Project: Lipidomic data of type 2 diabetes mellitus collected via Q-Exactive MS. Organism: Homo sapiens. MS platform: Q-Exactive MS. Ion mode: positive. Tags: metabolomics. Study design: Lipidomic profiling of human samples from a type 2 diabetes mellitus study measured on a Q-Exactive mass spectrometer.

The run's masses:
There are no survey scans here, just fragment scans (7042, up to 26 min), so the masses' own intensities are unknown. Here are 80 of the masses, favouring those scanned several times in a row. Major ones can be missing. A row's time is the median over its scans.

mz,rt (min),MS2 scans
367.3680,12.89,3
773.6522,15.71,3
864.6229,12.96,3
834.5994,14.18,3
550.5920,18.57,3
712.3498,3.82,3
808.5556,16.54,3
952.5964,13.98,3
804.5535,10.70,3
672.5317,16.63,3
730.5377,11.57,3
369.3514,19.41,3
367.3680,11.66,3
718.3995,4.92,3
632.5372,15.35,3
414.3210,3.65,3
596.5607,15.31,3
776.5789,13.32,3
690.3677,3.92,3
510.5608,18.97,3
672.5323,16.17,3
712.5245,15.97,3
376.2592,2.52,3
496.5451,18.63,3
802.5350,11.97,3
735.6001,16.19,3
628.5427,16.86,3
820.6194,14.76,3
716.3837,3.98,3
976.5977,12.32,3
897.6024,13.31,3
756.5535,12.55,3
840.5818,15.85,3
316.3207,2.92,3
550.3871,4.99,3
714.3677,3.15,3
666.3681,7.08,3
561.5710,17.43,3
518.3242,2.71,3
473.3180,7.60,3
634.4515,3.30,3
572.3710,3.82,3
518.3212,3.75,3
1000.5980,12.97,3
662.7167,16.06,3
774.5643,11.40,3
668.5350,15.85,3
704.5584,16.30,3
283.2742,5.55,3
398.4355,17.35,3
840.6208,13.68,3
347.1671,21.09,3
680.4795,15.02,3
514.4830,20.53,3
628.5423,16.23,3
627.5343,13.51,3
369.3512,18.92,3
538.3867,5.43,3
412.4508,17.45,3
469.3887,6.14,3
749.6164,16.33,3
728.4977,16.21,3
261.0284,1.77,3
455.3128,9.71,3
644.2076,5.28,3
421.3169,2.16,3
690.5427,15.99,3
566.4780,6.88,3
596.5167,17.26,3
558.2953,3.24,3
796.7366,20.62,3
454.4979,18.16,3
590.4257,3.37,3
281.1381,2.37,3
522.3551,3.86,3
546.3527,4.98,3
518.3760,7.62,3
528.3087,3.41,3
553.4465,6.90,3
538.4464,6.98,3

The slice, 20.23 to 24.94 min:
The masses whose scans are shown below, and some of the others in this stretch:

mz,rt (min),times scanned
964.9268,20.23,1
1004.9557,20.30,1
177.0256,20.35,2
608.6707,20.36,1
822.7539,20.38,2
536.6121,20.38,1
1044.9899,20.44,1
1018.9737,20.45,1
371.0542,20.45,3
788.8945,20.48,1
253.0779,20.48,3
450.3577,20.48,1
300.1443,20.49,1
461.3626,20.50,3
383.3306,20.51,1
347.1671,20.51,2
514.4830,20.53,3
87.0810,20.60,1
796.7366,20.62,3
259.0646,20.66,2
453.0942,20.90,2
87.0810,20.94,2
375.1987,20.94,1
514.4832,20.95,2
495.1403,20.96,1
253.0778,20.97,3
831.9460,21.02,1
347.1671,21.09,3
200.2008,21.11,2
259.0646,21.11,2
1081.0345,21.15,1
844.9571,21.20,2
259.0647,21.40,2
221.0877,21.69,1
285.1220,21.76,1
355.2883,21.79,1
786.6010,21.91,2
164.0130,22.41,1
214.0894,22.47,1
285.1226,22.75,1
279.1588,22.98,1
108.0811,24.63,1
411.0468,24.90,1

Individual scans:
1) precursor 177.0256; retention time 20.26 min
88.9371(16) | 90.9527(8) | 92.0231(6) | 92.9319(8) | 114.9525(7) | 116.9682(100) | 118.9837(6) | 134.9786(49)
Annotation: Reads as inorganic or metal-containing ion. Confidence 0.80.

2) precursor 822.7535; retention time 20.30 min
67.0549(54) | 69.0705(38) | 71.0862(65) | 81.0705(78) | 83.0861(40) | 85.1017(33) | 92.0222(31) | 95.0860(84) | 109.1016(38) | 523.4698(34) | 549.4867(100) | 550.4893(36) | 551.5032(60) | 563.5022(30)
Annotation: The ion is C51H100NO6+. Confidence 1.00.
Annotated peaks:
  67.0549 C5H7+
  69.0705 C5H9+
  71.0862 C5H11+
  81.0705 C6H9+
  83.0861 C6H11+
  85.1017 C6H13+
  95.0860 C7H11+
  109.1016 C8H13+
  551.5032 C35H67O4+

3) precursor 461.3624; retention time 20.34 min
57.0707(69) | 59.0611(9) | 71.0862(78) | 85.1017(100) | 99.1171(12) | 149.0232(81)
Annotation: [M+H]+ of C29H48O4; a weak lead is CC(C)CCCCCCCCOC(=O)c1ccccc1C(=O)OCCCCCCCC(C)C or something close to it. Confidence 0.51.
Annotated peaks:
  57.0707 C4H9+
  71.0862 C5H11+
  85.1017 C6H13+
  99.1171 C7H15+
  149.0232 C8H5O3+
Chance of each structure for C29H48O4 [M+H]+:
  0.16 CC(C)CCCCCCCCOC(=O)c1ccccc1C(=O)OCCCCCCCC(C)C
  0.08 1-O-decyl 2-O-undecyl benzene-1,2-dicarboxylate, CCCCCCCCCCCOC(=O)c1ccccc1C(=O)OCCCCCCCCCC
  0.05 CC(C)CCCCCCCCCCOC(=O)c1ccccc1C(=O)OCCCCCC(C)C
  0.04 1-O-decyl 2-O-(9-methyldecyl) benzene-1,2-dicarboxylate, CCCCCCCCCCOC(=O)c1ccccc1C(=O)OCCCCCCCCC(C)C
  0.03 2-O-(8-methylnonyl) 1-O-undecyl benzene-1,2-dicarboxylate, CCCCCCCCCCCOC(=O)c1ccccc1C(=O)OCCCCCCCC(C)C
  0.64 other

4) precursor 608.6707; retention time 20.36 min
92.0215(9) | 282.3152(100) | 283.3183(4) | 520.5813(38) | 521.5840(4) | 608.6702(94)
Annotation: Ion formula probably C41H86NO+.

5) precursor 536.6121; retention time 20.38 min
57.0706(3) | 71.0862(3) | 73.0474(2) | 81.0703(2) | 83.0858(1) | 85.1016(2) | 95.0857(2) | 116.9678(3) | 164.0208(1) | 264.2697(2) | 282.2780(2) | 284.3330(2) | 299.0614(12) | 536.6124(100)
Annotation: Reads as siloxane background ion. A better scan would help confirm this. Confidence 0.93.

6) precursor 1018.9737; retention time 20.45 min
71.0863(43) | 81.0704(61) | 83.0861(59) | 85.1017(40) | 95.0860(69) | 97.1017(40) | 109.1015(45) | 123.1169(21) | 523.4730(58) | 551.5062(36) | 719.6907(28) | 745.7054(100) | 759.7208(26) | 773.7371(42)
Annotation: The ion is C65H128NO6+. Confidence 0.93.
Annotated peaks:
  71.0863 C5H11+
  81.0704 C6H9+
  83.0861 C6H11+
  85.1017 C6H13+
  95.0860 C7H11+
  97.1017 C7H13+
  109.1015 C8H13+
  123.1169 C9H15+
  719.6907 C47H91O4+

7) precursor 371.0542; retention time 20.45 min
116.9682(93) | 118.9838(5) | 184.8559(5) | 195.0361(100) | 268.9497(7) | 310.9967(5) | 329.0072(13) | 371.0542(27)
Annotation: Reads as metal adduct ion. Confidence 0.78.

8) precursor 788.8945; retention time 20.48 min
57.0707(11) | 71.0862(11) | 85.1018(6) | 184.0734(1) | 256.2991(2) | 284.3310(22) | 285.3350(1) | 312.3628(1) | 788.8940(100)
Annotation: Ion formula probably C55H114N+. Confidence 0.66.
Annotated peaks:
  57.0707 C4H9+
  71.0862 C5H11+
  85.1018 C6H13+
  284.3310 C19H42N+
  312.3628 C21H46N+
  788.8940 C55H114N+ (precursor)
Chance of each structure for C55H114N [M]+:
  0.17 methyl(trioctadecyl)azanium, CCCCCCCCCCCCCCCCCC[N+](C)(CCCCCCCCCCCCCCCCCC)CCCCCCCCCCCCCCCCCC
  0.83 other

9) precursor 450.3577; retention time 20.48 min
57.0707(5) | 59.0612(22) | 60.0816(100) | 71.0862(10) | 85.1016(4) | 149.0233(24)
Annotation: Ion formula probably C27H48NO4+. Another ion of the same compound would help confirm this. Confidence 0.83.
Annotated peaks:
  57.0707 C4H9+
  71.0862 C5H11+
  85.1016 C6H13+
  149.0233 C8H5O3+

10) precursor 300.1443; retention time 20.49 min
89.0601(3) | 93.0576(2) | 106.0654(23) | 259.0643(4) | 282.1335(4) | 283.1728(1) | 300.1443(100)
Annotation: Ion formula probably C14H22NO6+. The call may need more than this one scan. Confidence 0.60.
Annotated peaks:
  89.0601 C4H9O2+
  93.0576 C6H7N+•
  106.0654 C7H8N+
  282.1335 C14H20NO5+ (H2O lost)
  300.1443 C14H22NO6+ (precursor)

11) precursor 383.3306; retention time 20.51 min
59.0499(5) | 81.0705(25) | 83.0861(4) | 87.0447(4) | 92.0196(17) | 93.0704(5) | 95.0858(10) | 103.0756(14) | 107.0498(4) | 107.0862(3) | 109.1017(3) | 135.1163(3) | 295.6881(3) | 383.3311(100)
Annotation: Ion formula probably C27H43O+. A better scan would help confirm this. Confidence 0.73.
Annotated peaks:
  59.0499 C3H7O+
  81.0705 C6H9+
  83.0861 C6H11+
  93.0704 C7H9+
  95.0858 C7H11+
  107.0498 C7H7O+
  107.0862 C8H11+
  109.1017 C8H13+
  135.1163 C10H15+
  383.3311 C27H43O+ (precursor)

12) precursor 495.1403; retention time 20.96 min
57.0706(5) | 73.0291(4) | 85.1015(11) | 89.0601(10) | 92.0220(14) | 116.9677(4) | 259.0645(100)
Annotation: By mass alone: 89.0601 C4H9O2+, 85.1015 C6H13+. Tentative formulas, best first: C20H28N2NaO9S+ 0.14. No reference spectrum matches.

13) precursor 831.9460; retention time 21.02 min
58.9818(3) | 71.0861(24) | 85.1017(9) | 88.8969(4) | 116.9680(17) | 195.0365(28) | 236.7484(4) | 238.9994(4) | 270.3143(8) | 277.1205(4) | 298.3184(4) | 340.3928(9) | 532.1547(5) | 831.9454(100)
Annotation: By mass alone: 85.1017 C6H13+, 71.0861 C5H11+. No confident formula. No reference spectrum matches.

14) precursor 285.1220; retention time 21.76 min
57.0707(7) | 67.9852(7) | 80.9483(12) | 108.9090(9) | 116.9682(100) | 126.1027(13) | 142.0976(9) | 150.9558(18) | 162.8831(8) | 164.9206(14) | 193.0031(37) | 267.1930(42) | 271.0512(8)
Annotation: By mass alone: 142.0976 C6H12N3O+, 126.1027 C6H12N3+. No confident formula. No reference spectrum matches.

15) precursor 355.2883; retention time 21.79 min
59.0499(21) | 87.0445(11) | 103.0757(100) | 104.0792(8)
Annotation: Ion formula probably C17H40NO6+. The selected precursor is its M+1 isotope peak. Confidence 0.75.

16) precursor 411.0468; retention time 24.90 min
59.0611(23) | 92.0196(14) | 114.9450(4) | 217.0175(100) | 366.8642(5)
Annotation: Tentative formulas, best first: C18H21BrClN2O2+ 0.29. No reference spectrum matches.

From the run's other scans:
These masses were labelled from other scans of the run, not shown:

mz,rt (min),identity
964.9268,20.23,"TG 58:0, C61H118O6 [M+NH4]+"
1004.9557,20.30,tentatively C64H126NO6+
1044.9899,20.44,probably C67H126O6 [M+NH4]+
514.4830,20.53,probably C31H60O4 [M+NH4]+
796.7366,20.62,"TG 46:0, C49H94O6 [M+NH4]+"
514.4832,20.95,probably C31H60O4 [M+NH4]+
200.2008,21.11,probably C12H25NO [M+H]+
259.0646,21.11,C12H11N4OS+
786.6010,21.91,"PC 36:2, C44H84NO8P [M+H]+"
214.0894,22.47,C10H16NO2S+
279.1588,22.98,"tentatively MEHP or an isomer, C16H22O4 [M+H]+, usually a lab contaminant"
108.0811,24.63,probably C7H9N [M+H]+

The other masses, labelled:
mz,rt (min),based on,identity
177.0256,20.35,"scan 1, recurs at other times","probably an inorganic or metal-containing ion (perhaps background, or a peak's tail)"
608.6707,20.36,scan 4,tentatively C41H86NO+
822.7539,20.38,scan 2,C51H100NO6+
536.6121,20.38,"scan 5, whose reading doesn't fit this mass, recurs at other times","not assigned (perhaps background, or a peak's tail)"
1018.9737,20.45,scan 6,C65H128NO6+
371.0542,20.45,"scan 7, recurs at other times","probably a metal adduct ion (perhaps background, or a peak's tail)"
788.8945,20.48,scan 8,tentatively C55H114N+
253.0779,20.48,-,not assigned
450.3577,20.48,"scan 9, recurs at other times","tentatively C27H48NO4+ (perhaps background, or a peak's tail)"
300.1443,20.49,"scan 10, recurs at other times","tentatively C14H22NO6+ (perhaps background, or a peak's tail)"
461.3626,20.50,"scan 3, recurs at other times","tentatively CC(C)CCCCCCCCOC(=O)c1ccccc1C(=O)OCCCCCCCC(C)C or an isomer, C29H48O4 [M+H]+, usually a lab contaminant (perhaps background, or a peak's tail)"
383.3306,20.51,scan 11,tentatively C27H43O+
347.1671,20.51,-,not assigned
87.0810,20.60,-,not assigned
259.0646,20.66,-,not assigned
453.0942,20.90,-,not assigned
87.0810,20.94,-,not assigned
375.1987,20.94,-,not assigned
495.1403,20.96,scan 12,not assigned
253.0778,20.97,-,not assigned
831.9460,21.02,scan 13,not assigned
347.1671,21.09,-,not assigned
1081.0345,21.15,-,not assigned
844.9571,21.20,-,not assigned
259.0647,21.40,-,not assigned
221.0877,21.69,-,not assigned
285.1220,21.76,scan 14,not assigned
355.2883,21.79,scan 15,perhaps an isotope peak of C17H40NO6+
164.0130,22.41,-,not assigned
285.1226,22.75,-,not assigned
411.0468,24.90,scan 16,not assigned